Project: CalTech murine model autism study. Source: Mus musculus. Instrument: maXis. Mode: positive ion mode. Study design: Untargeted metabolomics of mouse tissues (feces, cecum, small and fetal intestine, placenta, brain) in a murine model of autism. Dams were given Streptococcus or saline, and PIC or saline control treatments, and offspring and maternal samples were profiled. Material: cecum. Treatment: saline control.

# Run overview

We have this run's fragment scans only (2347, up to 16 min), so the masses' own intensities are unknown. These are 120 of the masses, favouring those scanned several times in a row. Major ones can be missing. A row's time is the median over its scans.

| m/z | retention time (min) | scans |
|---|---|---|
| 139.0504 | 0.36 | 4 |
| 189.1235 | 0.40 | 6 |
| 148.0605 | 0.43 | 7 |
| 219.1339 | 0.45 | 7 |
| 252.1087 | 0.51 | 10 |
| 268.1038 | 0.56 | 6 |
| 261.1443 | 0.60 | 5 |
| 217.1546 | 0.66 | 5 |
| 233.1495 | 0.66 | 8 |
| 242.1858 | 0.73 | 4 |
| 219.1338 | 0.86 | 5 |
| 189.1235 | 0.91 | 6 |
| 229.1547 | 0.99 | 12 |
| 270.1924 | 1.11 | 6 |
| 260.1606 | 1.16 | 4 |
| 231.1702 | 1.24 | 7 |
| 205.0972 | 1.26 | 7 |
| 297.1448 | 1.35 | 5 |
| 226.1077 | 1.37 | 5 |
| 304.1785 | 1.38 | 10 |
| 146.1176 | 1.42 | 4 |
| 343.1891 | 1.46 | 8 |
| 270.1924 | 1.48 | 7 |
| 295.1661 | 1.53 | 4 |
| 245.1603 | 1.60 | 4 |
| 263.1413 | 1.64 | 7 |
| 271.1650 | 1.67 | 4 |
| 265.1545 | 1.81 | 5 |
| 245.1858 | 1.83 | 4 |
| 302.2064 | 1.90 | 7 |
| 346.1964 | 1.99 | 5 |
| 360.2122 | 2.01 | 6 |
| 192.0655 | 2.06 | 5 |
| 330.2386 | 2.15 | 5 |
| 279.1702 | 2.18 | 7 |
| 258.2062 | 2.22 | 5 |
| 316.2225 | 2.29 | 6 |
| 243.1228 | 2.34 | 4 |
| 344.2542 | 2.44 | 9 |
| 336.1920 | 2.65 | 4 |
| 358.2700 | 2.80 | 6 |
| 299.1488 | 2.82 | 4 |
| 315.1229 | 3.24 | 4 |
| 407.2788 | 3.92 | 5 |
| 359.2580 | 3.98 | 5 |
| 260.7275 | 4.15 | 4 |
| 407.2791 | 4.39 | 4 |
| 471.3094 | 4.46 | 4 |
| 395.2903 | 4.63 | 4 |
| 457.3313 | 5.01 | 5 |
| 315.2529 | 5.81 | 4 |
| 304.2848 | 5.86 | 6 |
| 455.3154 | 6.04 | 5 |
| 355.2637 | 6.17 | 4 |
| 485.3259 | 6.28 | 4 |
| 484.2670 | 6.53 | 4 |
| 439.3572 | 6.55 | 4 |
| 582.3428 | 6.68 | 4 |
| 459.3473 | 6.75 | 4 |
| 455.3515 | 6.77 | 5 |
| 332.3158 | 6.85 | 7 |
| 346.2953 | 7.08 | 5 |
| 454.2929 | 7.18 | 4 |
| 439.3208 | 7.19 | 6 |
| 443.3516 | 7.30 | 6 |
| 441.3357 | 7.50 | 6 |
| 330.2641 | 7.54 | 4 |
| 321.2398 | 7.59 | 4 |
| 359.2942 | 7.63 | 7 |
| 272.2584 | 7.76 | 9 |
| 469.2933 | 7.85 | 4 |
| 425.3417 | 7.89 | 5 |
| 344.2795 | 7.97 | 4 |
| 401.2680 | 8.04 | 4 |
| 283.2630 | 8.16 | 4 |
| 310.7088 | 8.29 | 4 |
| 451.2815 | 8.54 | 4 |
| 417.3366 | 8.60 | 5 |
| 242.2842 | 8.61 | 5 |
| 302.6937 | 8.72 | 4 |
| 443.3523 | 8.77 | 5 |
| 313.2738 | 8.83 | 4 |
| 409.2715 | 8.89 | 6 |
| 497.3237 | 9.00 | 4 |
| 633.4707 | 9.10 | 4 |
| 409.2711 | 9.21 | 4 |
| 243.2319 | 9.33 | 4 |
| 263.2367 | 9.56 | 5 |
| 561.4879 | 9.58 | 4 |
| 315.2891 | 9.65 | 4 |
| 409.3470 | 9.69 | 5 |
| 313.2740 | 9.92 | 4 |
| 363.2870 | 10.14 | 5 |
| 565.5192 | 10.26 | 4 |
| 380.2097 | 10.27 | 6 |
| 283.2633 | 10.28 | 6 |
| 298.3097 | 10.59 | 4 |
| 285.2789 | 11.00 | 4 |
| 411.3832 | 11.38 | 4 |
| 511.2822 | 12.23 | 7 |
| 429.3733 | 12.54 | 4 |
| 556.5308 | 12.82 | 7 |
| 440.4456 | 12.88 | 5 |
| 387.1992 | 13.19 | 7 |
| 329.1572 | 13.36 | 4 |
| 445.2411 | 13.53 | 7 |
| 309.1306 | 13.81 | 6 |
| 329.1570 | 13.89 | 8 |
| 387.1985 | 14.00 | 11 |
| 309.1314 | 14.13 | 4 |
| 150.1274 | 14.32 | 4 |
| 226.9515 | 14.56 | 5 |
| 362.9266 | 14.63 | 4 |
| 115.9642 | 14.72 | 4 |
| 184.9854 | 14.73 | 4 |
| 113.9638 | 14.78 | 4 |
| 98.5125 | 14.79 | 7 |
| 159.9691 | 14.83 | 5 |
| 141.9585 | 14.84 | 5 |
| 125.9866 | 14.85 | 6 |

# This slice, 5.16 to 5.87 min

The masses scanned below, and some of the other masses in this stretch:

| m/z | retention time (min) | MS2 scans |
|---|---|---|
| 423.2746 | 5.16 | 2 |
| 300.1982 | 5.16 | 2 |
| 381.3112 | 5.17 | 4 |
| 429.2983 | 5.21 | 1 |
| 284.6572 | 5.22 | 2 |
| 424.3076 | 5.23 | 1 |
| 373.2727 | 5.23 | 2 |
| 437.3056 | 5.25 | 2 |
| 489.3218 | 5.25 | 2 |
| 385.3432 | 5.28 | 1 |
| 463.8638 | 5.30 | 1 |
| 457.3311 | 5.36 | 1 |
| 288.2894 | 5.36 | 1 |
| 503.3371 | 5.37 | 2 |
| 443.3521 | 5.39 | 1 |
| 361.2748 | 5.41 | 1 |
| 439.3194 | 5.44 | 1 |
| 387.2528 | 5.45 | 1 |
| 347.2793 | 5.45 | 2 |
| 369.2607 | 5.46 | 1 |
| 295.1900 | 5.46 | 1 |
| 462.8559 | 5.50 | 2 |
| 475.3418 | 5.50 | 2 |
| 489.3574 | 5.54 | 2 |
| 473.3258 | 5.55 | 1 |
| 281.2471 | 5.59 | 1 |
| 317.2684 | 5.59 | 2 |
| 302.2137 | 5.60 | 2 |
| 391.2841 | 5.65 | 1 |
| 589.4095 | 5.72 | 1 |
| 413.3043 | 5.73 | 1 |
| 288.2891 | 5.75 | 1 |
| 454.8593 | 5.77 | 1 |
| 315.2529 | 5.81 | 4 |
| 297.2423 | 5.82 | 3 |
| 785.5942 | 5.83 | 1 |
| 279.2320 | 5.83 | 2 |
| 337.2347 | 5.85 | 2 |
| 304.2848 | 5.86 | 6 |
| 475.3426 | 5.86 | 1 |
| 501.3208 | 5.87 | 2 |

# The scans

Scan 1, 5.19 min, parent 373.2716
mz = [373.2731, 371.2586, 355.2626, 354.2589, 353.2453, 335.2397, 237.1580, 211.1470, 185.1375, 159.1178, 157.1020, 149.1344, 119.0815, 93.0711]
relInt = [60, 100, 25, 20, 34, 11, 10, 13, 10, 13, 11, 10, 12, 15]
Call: The ion is C24H37O3+. A better scan would help confirm this.

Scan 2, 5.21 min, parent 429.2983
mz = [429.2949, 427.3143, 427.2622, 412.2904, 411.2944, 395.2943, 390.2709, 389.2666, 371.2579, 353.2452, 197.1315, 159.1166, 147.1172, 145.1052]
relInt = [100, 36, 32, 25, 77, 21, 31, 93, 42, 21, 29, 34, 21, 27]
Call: Small ions: 159.1166 C12H15+, 147.1172 C11H15+.

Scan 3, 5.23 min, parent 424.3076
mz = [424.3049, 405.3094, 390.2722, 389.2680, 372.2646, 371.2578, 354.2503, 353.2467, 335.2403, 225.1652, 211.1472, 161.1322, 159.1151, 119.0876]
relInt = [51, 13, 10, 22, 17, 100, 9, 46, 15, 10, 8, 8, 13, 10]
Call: Small ions: 161.1322 C12H17+.

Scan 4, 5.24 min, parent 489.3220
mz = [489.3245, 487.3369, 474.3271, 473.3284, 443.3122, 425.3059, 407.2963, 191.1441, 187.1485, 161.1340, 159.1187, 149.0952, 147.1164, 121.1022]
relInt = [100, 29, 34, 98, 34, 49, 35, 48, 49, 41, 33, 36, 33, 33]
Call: Neutral losses: CH2O2 + H2O to 425.3059. Small ions: 147.1164 C11H15+.

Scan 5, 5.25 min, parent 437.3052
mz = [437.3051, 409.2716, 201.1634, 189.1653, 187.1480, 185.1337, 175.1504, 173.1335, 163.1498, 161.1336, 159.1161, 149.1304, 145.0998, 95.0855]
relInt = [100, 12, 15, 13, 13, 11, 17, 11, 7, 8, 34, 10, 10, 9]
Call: Small ions: 95.0855 C7H11+.

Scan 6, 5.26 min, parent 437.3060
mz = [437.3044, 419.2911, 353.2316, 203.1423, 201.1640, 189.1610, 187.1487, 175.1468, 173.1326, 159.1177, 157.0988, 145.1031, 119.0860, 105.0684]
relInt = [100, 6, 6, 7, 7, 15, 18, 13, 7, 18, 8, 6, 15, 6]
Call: Small ions: 173.1326 C13H17+, 119.0860 C9H11+.

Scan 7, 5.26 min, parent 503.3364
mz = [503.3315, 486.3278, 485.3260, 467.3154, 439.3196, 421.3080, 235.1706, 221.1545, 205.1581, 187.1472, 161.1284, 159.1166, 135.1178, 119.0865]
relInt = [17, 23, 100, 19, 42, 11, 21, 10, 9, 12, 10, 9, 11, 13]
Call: Ion C30H47O6+, likely [M+H]+ of C30H46O6; structure open. (p = 0.88). Class: Prenol lipids.
Peak assignments:
503.3315 = C30H47O6+ (precursor)
485.3260 = C30H45O5+ (loss of H2O)
467.3154 = C30H43O4+ (loss of 2 H2O)
439.3196 = C29H43O3+ (loss of CH2O2 + H2O)
221.1545 = C14H21O2+
205.1581 = C14H21O+
187.1472 = C14H19+
159.1166 = C12H15+
135.1178 = C10H15+
119.0865 = C9H11+

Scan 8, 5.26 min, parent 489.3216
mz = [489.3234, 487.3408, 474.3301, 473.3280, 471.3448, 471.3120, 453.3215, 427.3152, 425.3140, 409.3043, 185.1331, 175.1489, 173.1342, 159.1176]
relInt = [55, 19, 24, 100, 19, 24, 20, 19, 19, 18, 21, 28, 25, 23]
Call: Best ion formula, uncertain: C29H45O6+.

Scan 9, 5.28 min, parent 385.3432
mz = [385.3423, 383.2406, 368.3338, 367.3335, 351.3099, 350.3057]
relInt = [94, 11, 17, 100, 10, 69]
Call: Best ion formula, uncertain: C22H45N2O3+.

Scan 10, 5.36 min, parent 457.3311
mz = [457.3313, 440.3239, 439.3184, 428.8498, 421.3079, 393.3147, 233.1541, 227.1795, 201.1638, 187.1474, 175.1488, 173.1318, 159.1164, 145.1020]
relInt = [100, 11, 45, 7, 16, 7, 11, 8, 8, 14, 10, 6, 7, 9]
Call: Ion C29H45O4+, likely [M+H]+ of C29H44O4; structure open. (p = 0.78).
Candidates for C29H44O4 [M+H]+, with the chance of each:
30-Norhederagenin, C=C1CCC2(C(=O)O)CCC3(C)C(=CCC4C5(C)CCC(O)C(C)(CO)C5CCC43C)C2C1, p=0.21
not listed, p=0.79
Peak assignments:
457.3313 = C29H45O4+ (precursor)
393.3147 = C28H41O+ (loss of CH2O2 + H2O)
233.1541 = C15H21O2+
227.1795 = C17H23+
201.1638 = C15H21+
187.1474 = C14H19+
175.1488 = C13H19+
173.1318 = C13H17+
159.1164 = C12H15+
145.1020 = C11H13+

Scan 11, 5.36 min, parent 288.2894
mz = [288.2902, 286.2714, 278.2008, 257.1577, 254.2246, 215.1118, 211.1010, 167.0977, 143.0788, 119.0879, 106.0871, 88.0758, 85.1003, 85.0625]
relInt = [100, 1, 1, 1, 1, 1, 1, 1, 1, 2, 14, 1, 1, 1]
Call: Best ion formula, uncertain: C17H38NO2+. (p = 0.86).
Candidates for C17H34O2 [M+NH4]+, with the chance of each:
Methyl hexadecanoate, CCCCCCCCCCCCCCCC(=O)OC, p=0.26
FA 17:0, CCCCCCCCCCCCCCCCC(=O)O, p=0.16
not listed, p=0.58
Peak assignments:
288.2902 = C17H38NO2+ (precursor)
106.0871 = C4H12NO2+ (loss of C13H26)
88.0758 = C4H10NO+
85.1003 = C6H13+

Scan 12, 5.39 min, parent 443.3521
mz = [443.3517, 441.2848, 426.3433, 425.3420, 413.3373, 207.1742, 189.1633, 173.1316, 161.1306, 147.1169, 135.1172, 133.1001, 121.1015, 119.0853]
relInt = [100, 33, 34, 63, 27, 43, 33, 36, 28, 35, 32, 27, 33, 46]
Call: The ion is C29H47O3+.

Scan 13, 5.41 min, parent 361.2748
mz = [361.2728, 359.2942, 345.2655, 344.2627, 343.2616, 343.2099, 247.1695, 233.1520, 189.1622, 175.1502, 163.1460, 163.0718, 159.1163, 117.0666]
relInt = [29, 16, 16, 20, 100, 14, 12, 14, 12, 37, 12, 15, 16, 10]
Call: Best ion formula, uncertain: C23H37O3+. A better scan would help confirm this.

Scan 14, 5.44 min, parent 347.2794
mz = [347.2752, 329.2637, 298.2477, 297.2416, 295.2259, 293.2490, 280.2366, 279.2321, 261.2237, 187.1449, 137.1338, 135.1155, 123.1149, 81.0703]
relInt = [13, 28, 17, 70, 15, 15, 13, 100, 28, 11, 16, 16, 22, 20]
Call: The ion is C19H39O5+. (p = 0.94). Class: Fatty Acyls.
Candidates for C19H38O5 [M+H]+, with the chance of each:
methyl 9,10,12-trihydroxyoctadecanoate, CCCCCCC(O)CC(O)C(O)CCCCCCCC(=O)OC, p=0.10
methyl 9,10,18-trihydroxyoctadecanoate, COC(=O)CCCCCCCC(O)C(O)CCCCCCCCO, p=0.09
methyl (9S,12S,13S)-9,12,13-trihydroxyoctadecanoate, CCCCCC(O)C(O)CCC(O)CCCCCCCC(=O)OC, p=0.07
methyl 9,10,11-trihydroxyoctadecanoate, CCCCCCCC(O)C(O)C(O)CCCCCCCC(=O)OC, p=0.06
methyl 10,13,16-trihydroxyoctadecanoate, CCC(O)CCC(O)CCC(O)CCCCCCCCC(=O)OC, p=0.05
not listed, p=0.63
Peak assignments:
347.2752 = C19H39O5+ (precursor)
297.2416 = C18H33O3+
295.2259 = C18H31O3+
279.2321 = C18H31O2+
81.0703 = C6H9+

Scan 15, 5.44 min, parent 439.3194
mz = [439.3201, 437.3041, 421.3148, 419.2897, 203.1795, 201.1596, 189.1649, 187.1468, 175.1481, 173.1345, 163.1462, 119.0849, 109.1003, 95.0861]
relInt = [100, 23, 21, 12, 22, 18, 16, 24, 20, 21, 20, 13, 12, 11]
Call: The ion is C29H43O3+.

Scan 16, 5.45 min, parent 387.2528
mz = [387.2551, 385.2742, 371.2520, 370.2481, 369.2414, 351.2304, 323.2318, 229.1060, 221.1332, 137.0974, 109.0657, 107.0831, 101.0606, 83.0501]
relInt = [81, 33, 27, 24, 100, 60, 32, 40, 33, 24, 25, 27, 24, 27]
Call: The ion is C24H35O4+.

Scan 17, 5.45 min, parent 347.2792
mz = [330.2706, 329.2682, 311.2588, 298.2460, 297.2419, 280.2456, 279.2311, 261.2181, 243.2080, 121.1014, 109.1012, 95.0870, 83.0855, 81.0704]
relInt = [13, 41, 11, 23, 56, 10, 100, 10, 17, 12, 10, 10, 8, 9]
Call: Ion C19H39O5+, likely [M+H]+ of C19H38O5; structure open. (p = 0.83). Class: Fatty Acyls.
Candidates for C19H38O5 [M+H]+, with the chance of each:
methyl 11,12,13-trihydroxyoctadecanoate, CCCCCC(O)C(O)C(O)CCCCCCCCCC(=O)OC, p=0.14
methyl 9,10,18-trihydroxyoctadecanoate, COC(=O)CCCCCCCC(O)C(O)CCCCCCCCO, p=0.09
methyl 10,13,16-trihydroxyoctadecanoate, CCC(O)CCC(O)CCC(O)CCCCCCCCC(=O)OC, p=0.05
methyl 9,10,12-trihydroxyoctadecanoate, CCCCCCC(O)CC(O)C(O)CCCCCCCC(=O)OC, p=0.05
methyl 9,10,13-trihydroxyoctadecanoate, CCCCCC(O)CCC(O)C(O)CCCCCCCC(=O)OC, p=0.04
not listed, p=0.63
Peak assignments:
329.2682 = C19H37O4+ (loss of H2O)
311.2588 = C19H35O3+ (loss of 2 H2O)
297.2419 = C18H33O3+
279.2311 = C18H31O2+
121.1014 = C9H13+
109.1012 = C8H13+
83.0855 = C6H11+
81.0704 = C6H9+

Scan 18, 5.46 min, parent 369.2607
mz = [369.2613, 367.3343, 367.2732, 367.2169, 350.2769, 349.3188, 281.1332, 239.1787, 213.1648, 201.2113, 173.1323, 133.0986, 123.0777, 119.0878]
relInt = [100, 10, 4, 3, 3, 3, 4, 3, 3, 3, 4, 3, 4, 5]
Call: Elutes with scan 17, and together they fit one molecule, C19H38O5, as [M+H]+ there and [M+Na]+ here. The ion is then C19H38NaO5+.

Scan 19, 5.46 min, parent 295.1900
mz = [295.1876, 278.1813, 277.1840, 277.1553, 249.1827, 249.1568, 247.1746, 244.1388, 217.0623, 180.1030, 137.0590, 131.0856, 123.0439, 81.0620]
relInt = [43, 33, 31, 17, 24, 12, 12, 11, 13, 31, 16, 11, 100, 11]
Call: Ion C17H27O4+, likely [M+H]+ of C17H26O4; structure open.

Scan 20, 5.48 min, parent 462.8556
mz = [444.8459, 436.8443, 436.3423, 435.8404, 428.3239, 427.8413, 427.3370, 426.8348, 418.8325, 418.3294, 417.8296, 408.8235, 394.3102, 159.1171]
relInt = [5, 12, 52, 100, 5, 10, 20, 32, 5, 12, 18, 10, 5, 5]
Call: Neutral losses: 2 H2O to 426.8348. Small ions: 159.1171 C12H15+.

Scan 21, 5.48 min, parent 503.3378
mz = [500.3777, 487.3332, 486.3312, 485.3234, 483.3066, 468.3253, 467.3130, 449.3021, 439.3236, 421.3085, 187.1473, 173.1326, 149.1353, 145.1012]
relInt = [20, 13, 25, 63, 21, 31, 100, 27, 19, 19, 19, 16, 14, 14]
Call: The ion is C30H47O6+. A better scan would help confirm this.

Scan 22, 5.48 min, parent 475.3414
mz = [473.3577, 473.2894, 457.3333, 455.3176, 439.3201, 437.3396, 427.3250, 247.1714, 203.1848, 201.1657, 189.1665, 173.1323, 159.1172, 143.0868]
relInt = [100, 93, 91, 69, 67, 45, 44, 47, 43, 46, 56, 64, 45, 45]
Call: Best ion formula, uncertain: C29H47O5+.

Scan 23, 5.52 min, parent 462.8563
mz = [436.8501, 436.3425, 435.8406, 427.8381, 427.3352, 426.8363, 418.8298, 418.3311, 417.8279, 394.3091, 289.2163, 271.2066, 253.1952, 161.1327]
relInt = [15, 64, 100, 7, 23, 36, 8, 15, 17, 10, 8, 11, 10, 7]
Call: Neutral losses: 2 H2O to 426.8363. Small ions: 161.1327 C12H17+.

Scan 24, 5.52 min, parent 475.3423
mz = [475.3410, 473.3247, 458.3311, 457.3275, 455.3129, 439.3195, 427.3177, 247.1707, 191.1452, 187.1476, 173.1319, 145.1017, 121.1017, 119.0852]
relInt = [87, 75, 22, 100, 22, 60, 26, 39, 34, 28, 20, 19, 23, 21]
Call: Best ion formula, uncertain: C29H47O5+. A better scan would help confirm this.

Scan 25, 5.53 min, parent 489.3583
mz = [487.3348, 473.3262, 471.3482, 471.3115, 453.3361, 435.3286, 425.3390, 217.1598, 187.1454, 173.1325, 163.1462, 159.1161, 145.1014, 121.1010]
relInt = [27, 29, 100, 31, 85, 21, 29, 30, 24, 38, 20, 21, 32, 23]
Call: The ion is C30H49O5+. (p = 0.95).
Peak assignments:
473.3262 = C29H45O5+ (loss of CH4)
471.3482 = C30H47O4+ (loss of H2O)
453.3361 = C30H45O3+ (loss of 2 H2O)
173.1325 = C13H17+
159.1161 = C12H15+
145.1014 = C11H13+
121.1010 = C9H13+

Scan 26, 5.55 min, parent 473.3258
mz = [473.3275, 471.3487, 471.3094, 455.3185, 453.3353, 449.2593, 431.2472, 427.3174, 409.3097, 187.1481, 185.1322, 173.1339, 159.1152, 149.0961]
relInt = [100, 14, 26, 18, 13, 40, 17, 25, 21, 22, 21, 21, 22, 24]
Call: Best ion formula, uncertain: C29H45O5+.

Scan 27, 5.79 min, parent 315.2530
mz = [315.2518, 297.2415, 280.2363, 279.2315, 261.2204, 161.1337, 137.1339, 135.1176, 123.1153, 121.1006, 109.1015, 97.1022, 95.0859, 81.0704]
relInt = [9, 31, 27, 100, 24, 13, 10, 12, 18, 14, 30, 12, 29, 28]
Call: The ion is C18H35O4+. (p = 1.00).
Peak assignments:
315.2518 = C18H35O4+ (precursor)
297.2415 = C18H33O3+ (loss of H2O)
279.2315 = C18H31O2+ (loss of 2 H2O)
261.2204 = C18H29O+ (loss of 3 H2O)
135.1176 = C10H15+
121.1006 = C9H13+
109.1015 = C8H13+
95.0859 = C7H11+
81.0704 = C6H9+

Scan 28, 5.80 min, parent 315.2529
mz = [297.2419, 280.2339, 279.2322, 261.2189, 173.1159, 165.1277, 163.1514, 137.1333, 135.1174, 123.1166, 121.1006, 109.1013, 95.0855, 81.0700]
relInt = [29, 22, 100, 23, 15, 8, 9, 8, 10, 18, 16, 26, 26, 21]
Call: The ion is C18H35O4+. (p = 1.00).
Peak assignments:
297.2419 = C18H33O3+ (loss of H2O)
279.2322 = C18H31O2+ (loss of 2 H2O)
165.1277 = C11H17O+
137.1333 = C10H17+ (loss of C8H18O4)
135.1174 = C10H15+
123.1166 = C9H15+ (loss of C9H20O4)
121.1006 = C9H13+
109.1013 = C8H13+
95.0855 = C7H11+
81.0700 = C6H9+

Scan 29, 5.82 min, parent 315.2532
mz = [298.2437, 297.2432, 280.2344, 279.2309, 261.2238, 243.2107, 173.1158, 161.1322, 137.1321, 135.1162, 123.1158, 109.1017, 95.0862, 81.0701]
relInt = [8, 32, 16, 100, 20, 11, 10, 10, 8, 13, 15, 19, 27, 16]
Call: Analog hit: FA 18:2;O | [M+H]+ | delta +18.0106 | +H2O. Ion formula C18H35O4+. The scaffold is a hypothesis.
Peak assignments:
297.2432 = C18H33O3+ (loss of H2O)
279.2309 = C18H31O2+ (loss of 2 H2O)
243.2107 = C18H27+
161.1322 = C12H17+
137.1321 = C10H17+ (loss of C8H18O4)
135.1162 = C10H15+
123.1158 = C9H15+ (loss of C9H20O4)
109.1017 = C8H13+
95.0862 = C7H11+
81.0701 = C6H9+

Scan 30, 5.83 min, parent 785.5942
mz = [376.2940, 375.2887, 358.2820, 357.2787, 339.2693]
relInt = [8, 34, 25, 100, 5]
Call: The ion is C48H81O8+. (p = 1.00). Class: Steroids and steroid derivatives.
Peak assignments:
375.2887 = C24H39O3+
357.2787 = C24H37O2+
339.2693 = C24H35O+

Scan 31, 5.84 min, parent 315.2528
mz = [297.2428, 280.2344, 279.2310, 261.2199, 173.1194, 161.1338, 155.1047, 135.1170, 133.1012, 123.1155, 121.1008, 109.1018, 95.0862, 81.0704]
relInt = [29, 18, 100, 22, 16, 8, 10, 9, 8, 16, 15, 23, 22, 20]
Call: The ion is C18H35O4+. (p = 1.00).
Peak assignments:
297.2428 = C18H33O3+ (loss of H2O)
279.2310 = C18H31O2+ (loss of 2 H2O)
135.1170 = C10H15+
133.1012 = C10H13+
121.1008 = C9H13+
109.1018 = C8H13+
95.0862 = C7H11+
81.0704 = C6H9+

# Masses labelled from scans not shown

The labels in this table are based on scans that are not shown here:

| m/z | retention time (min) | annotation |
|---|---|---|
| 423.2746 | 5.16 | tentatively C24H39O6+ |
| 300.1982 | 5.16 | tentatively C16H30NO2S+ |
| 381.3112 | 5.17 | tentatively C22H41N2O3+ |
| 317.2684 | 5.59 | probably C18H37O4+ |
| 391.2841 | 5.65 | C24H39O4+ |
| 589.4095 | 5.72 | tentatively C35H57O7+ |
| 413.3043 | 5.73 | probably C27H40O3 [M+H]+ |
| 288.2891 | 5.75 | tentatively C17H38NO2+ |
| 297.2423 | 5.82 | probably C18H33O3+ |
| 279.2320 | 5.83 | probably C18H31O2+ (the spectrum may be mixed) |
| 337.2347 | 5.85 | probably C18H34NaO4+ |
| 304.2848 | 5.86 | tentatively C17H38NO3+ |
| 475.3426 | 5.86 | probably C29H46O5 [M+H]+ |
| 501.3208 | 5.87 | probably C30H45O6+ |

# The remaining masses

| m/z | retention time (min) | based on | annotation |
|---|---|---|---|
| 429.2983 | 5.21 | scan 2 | unassigned |
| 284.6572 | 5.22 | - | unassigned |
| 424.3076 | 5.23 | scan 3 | unassigned |
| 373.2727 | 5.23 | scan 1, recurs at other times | probably C24H37O3+ (perhaps background, or a peak's tail) |
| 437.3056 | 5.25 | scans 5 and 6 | unassigned |
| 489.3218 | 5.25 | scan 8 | tentatively C29H45O6+ |
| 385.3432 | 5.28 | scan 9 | tentatively C22H45N2O3+ |
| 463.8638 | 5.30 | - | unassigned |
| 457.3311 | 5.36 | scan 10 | probably C29H44O4 [M+H]+ |
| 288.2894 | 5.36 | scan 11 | tentatively C17H38NO2+ |
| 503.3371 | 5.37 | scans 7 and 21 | probably C30H46O6 [M+H]+ |
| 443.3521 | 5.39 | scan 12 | probably C29H47O3+ |
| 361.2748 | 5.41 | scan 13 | tentatively C23H37O3+ |
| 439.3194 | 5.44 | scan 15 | probably C29H43O3+ |
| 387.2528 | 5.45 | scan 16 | probably C24H35O4+ |
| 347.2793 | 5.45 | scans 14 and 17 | probably C19H38O5 [M+H]+ |
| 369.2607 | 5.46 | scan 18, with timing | probably [M+Na]+ of the molecule that gives 347.2793 (C19H38O5) |
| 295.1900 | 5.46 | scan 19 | probably C17H26O4 [M+H]+ |
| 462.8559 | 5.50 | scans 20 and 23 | unassigned |
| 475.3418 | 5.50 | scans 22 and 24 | tentatively C29H47O5+ |
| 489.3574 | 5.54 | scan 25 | C30H49O5+ |
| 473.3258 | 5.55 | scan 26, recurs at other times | tentatively C29H45O5+ (perhaps background, or a peak's tail) |
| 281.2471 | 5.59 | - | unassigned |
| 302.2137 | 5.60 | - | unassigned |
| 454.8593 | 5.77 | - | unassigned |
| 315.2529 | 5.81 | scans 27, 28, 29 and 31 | C18H35O4+ |
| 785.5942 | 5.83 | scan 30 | C48H81O8+ |

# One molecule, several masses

- At 5.45 min, 2 masses probably come from one molecule, C19H38O5: 347.2793 [M+H]+ and 369.2607 [M+Na]+.